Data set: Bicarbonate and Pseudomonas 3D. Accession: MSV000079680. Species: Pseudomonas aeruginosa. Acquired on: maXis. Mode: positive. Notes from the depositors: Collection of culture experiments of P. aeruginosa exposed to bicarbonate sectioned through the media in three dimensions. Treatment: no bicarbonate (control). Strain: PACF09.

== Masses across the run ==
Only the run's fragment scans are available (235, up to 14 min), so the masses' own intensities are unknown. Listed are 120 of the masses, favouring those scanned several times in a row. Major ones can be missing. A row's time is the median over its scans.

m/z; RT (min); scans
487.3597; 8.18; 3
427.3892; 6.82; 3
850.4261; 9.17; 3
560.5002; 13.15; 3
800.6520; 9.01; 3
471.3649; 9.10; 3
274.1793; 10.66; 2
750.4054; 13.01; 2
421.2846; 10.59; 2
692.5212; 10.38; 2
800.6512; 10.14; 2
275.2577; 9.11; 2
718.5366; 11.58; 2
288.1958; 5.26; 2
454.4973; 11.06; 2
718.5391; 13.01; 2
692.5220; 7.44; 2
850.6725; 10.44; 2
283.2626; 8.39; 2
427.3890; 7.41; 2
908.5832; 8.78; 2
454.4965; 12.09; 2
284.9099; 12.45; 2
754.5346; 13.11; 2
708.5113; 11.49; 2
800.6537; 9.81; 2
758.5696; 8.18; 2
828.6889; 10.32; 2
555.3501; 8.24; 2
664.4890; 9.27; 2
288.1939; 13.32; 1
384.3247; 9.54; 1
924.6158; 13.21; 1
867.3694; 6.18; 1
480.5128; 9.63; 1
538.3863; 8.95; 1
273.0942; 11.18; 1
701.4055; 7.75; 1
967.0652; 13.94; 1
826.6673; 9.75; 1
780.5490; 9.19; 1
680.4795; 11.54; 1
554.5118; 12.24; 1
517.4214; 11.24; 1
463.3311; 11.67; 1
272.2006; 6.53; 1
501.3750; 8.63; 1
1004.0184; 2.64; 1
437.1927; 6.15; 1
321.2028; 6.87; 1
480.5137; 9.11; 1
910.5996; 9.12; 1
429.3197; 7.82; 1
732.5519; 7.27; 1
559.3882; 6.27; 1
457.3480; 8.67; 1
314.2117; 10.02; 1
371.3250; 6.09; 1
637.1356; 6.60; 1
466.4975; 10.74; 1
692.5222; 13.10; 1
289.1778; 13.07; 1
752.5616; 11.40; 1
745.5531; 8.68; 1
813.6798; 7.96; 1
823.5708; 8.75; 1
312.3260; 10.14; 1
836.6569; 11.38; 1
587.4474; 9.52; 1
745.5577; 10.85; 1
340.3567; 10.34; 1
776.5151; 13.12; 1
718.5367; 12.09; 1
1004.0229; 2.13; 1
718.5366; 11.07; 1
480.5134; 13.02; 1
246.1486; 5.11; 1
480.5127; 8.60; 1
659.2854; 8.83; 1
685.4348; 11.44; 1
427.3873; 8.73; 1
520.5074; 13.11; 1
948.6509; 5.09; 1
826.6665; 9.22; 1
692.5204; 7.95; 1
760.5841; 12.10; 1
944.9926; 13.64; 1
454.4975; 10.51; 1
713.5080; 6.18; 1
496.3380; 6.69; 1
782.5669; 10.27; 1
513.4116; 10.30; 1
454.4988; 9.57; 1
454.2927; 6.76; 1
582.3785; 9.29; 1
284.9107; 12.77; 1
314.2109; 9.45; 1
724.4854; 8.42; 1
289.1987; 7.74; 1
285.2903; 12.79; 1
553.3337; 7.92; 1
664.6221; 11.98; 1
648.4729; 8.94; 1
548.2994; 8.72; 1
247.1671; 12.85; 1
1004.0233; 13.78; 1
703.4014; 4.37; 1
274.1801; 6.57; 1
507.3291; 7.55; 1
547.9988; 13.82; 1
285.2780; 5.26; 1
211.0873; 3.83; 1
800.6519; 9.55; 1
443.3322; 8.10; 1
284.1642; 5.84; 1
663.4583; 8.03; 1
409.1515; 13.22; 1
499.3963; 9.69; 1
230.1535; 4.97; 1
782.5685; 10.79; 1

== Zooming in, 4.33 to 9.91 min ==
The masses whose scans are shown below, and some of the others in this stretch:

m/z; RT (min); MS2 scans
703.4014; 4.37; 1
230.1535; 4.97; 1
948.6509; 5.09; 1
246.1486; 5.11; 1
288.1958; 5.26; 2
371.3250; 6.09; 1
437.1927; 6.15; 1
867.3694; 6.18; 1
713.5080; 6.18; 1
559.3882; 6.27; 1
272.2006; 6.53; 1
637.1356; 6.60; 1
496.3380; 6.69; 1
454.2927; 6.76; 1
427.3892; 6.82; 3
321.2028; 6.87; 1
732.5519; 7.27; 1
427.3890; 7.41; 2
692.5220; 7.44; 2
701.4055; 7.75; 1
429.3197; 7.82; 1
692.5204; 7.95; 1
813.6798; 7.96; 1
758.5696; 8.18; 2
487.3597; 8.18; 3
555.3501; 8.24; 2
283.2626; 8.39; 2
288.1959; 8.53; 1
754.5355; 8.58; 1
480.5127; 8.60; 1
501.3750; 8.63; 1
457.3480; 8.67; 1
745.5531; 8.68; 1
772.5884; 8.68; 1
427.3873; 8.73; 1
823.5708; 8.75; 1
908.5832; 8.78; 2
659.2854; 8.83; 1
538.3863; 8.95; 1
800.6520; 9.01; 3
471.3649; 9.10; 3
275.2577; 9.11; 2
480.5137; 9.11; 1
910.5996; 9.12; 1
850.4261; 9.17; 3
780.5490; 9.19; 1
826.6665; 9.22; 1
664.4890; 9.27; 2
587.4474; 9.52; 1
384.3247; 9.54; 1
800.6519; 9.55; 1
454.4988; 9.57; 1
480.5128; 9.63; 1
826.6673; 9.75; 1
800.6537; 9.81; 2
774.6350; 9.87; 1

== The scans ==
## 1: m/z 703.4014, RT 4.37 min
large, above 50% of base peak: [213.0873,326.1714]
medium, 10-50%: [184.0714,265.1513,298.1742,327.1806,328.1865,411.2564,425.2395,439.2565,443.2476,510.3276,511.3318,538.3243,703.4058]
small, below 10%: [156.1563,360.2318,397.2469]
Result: Assigned ions: 510.3276 C25H44N5O6+, 360.2318 C25H30NO+, 328.1865 C15H26N3O5+, 326.1714 C15H24N3O5+, 265.1513 C9H21N4O5+, 184.0714 C7H10N3O3+. Likely formula C35H54N6O9 ([M+H]+, ion C35H55N6O9+). (p = 0.93)

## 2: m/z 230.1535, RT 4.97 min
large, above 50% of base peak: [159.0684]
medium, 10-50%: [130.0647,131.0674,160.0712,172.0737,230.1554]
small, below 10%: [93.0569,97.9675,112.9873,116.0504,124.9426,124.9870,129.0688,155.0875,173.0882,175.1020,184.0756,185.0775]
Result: Fragment formulas: 130.0647 C9H8N+, 129.0688 C10H9+, 116.0504 C8H6N+. Likely formula C15H19NO ([M+H]+, ion C15H20NO+). (p = 0.97).
Chance of each structure for C15H19NO [M+H]+: 2-hexyl-1H-quinolin-4-one, CCCCCCc1cc(=O)c2ccccc2[nH]1 (in silico) 10% | other 90%

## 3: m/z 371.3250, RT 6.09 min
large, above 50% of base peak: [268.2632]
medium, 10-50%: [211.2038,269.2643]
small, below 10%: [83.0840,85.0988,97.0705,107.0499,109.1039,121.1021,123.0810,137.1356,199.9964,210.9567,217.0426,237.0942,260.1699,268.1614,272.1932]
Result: The ion is C21H43N2O3+. (p = 0.93)

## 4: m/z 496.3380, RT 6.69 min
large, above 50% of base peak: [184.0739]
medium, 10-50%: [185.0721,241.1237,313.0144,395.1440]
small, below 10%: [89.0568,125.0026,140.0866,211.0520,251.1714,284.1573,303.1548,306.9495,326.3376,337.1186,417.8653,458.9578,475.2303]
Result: Fragment formulas: 303.1548 C11H28O7P+, 241.1237 C16H17O2+, 211.0520 C10H12O3P+. [M+H]+ of LPC 16:0, C24H50NO7P (rule-based lipid annotation).

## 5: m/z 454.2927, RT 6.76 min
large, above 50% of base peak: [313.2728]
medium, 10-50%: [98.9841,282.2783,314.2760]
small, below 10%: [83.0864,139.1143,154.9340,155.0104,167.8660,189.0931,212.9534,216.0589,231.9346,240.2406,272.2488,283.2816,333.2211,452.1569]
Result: Fragments: 313.2728 C19H37O3+, 282.2783 C18H36NO+, 155.0104 C3H8O5P+, 98.9841 H4O4P+, 83.0864 C6H11+. Lipid: LPE 16:0 (C21H44NO7P, [M+H]+). The spectrum gives chain length, not branching or attachment site.

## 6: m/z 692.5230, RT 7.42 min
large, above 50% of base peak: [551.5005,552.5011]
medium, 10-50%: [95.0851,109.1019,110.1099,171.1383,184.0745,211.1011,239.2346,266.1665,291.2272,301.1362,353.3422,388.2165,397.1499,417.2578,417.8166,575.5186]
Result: Peaks explained: 551.5005 C35H67O4+, 171.1383 C10H19O2+, 109.1019 C8H13+. The ion is C37H75NO8P+. (p = 1.00)

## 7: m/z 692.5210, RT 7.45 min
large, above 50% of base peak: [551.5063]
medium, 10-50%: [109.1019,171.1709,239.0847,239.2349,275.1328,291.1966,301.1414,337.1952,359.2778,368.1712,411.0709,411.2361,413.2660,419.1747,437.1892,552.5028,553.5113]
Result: Peaks explained: 551.5063 C35H67O4+, 413.2660 C19H42O7P+. Level 3: PE 32:0 | C37H74NO8P | [M+H]+. Only the total of carbons and double bonds is known.

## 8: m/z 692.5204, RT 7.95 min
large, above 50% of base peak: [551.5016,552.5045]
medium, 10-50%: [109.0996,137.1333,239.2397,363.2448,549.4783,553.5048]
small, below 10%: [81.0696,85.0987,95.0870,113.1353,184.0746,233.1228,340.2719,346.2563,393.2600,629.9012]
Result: Fragments: 551.5016 C35H67O4+, 137.1333 C10H17+, 81.0696 C6H9+. The ion is C37H75NO8P+. (p = 1.00)

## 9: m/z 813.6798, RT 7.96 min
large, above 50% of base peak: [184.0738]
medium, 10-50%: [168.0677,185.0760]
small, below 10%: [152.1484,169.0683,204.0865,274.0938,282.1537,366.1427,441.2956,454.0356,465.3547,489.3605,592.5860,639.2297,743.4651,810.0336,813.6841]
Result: [M+H]+ of SM 42:2;O2, C47H93N2O6P (rule-based lipid annotation). Sum composition; the individual chains are not resolved.

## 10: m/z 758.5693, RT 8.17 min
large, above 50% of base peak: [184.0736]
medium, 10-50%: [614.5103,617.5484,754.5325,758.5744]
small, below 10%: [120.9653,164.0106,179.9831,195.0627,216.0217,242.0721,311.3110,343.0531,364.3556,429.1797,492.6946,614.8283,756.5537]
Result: Assigned ions: 617.5484 C40H73O4+, 184.0736 C5H15NO4P+. The ion is C42H81NO8P+. (p = 1.00)

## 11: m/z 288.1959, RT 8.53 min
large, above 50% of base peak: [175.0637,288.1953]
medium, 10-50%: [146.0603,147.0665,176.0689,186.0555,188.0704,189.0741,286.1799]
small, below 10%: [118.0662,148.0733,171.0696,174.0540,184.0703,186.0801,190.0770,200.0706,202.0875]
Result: Peaks explained: 202.0875 C12H12NO2+, 188.0704 C11H10NO2+, 146.0603 C9H8NO+. The ion is C18H26NO2+. (p = 1.00) Likely class: Quinolines and derivatives.

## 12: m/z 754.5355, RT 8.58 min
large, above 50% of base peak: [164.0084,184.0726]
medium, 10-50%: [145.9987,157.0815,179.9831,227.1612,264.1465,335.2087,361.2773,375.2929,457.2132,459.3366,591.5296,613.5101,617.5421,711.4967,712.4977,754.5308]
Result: Peaks explained: 711.4967 C38H73NaO8P+, 227.1612 C11H24NaO3+, 164.0084 C2H8NNaO4P+. Ion formula probably C40H78NNaO8P+. (p = 0.57)

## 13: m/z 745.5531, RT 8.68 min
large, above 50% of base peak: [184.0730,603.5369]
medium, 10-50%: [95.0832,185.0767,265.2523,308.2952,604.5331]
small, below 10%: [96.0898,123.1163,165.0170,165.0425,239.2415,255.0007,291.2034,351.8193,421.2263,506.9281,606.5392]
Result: Neutral losses: C2H8NO4P to 604.5331. Fragments with one fitting formula: 123.1163 C9H15+.

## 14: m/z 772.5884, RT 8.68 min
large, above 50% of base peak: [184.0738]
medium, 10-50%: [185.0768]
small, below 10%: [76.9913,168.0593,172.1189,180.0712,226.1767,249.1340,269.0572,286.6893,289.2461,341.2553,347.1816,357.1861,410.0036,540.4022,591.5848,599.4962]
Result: Ion formula probably C43H83NO8P+. (p = 0.74) Likely class: Glycerophospholipids.

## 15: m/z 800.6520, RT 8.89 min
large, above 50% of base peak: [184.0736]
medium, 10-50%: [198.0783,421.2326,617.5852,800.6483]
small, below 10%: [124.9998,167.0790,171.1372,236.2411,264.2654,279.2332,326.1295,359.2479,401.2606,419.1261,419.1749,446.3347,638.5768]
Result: Level 3: PC O-38:2 | C46H90NO7P | [M+H]+. Only the total of carbons and double bonds is known.

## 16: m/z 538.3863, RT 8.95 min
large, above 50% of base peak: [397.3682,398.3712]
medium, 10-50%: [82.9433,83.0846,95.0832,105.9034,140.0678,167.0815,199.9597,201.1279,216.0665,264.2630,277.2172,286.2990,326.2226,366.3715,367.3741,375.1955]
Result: Peaks explained: 397.3682 C25H49O3+, 366.3715 C24H48NO+. Fragments are those of a lysophosphatidylethanolamine. Mass fits LPE 22:0, C27H56NO7P, as [M+H]+.

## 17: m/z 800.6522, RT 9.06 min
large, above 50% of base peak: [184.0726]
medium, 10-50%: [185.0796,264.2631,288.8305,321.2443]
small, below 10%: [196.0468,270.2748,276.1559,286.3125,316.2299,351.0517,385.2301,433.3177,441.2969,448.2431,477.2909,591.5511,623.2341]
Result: Assigned ions: 448.2431 C21H39NO7P+, 441.2969 C21H46O7P+, 185.0796 C9H13O4+, 184.0726 C5H15NO4P+. Level 3: PC O-38:2 | C46H90NO7P | [M+H]+.

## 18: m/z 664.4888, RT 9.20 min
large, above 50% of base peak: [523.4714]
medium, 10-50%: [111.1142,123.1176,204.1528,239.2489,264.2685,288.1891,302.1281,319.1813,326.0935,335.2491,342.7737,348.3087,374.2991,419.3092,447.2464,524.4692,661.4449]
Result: Peaks explained: 524.4692 C32H62NO4+, 523.4714 C33H63O4+. Lipid: PE 30:0 (C35H70NO8P, [M+H]+). Sum composition; the individual chains are not resolved.

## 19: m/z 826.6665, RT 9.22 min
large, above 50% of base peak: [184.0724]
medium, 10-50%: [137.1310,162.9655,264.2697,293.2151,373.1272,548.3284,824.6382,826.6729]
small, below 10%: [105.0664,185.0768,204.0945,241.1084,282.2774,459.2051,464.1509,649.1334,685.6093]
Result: Assigned ions: 685.6093 C45H81O4+, 264.2697 C18H34N+, 184.0724 C5H15NO4P+, 137.1310 C10H17+. ether phosphatidylcholine; PC O-40:3; C48H92NO7P; [M+H]+. Sum composition; the individual chains are not resolved.

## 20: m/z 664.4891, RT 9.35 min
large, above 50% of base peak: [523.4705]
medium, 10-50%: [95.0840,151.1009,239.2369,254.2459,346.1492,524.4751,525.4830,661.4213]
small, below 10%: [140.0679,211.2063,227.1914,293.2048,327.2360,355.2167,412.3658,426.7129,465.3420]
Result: Fragments: 525.4830 C33H65O4+, 523.4705 C33H63O4+, 254.2459 C16H32NO+, 239.2369 C16H31O+, 211.2063 C14H27O+. [M+H]+ of PE 30:0, C35H70NO8P (rule-based lipid annotation).

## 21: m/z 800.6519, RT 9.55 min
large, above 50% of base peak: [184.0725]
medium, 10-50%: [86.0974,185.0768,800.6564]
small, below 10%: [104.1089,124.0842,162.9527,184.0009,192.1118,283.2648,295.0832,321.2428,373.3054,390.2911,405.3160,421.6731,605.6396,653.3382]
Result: Fragments: 321.2428 C20H33O3+, 184.0725 C5H15NO4P+, 184.0009 C3H7NO6P+, 86.0974 C5H12N+. ether phosphatidylcholine; PC O-38:2; C46H90NO7P; [M+H]+. Sum composition; the individual chains are not resolved.

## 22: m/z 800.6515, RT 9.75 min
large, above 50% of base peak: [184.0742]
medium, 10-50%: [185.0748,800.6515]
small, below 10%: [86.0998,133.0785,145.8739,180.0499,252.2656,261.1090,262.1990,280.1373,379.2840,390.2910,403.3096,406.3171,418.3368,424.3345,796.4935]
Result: Fragments: 379.2840 C23H39O4+, 262.1990 C13H28NO4+, 261.1090 C8H22O7P+. Lipid: PC O-38:2 (C46H90NO7P, [M+H]+).

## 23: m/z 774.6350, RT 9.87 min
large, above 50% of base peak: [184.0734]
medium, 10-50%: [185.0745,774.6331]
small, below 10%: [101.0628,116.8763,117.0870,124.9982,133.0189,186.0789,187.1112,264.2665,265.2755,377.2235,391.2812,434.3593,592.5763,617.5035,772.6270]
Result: Fragment formulas: 264.2665 C18H34N+, 184.0734 C5H15NO4P+. Level 3: PC O-36:1 | C44H88NO7P | [M+H]+. Only the total of carbons and double bonds is known.

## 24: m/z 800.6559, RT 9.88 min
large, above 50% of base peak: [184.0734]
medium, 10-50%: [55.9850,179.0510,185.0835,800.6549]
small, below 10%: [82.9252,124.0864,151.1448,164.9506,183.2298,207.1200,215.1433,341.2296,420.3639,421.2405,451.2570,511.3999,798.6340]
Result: Assigned product ions: 420.3639 C30H46N+, 215.1433 C15H19O+, 184.0734 C5H15NO4P+. Lipid: PC O-38:2 (C46H90NO7P, [M+H]+).

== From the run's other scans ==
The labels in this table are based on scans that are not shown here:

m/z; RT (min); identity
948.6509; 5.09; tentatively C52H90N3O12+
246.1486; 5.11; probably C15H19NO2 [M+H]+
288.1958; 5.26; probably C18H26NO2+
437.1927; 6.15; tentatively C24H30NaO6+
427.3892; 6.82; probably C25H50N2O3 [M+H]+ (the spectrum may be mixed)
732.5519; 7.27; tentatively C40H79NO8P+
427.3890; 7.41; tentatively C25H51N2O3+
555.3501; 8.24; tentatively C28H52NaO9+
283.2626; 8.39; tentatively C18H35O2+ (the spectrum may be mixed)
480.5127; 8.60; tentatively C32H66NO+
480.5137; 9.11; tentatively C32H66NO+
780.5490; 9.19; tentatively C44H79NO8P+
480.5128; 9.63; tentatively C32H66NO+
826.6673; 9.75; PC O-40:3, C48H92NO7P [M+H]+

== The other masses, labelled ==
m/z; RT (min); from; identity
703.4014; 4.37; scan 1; probably C35H54N6O9 [M+H]+
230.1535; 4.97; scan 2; probably C15H19NO [M+H]+
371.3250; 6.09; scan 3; C21H43N2O3+
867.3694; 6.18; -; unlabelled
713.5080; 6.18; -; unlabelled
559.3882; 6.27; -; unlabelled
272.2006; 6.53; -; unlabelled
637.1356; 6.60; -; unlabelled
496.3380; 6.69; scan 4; LPC 16:0, C24H50NO7P [M+H]+
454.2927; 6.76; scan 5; LPE 16:0, C21H44NO7P [M+H]+
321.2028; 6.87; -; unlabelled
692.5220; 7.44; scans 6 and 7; PE 32:0, C37H74NO8P [M+H]+
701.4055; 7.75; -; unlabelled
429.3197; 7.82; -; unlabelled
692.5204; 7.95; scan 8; C37H75NO8P+
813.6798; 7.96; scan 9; SM 42:2;O2, C47H93N2O6P [M+H]+
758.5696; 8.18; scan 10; C42H81NO8P+
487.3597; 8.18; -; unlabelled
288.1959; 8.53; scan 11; C18H26NO2+
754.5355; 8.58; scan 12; tentatively C40H78NNaO8P+
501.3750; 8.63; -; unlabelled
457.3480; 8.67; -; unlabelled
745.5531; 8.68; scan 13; unlabelled
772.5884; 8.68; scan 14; tentatively C43H83NO8P+
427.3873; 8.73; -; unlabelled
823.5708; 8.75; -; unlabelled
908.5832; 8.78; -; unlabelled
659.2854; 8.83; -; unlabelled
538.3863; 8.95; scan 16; LPE 22:0, C27H56NO7P [M+H]+
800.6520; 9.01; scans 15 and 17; PC O-38:2, C46H90NO7P [M+H]+
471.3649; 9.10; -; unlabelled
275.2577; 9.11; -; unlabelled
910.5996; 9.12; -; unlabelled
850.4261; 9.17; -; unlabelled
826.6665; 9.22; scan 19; PC O-40:3, C48H92NO7P [M+H]+
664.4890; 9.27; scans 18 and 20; PE 30:0, C35H70NO8P [M+H]+
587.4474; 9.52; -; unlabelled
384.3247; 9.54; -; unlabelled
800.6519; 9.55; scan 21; PC O-38:2, C46H90NO7P [M+H]+
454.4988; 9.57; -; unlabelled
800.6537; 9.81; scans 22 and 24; PC O-38:2, C46H90NO7P [M+H]+
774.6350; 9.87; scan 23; PC O-36:1, C44H88NO7P [M+H]+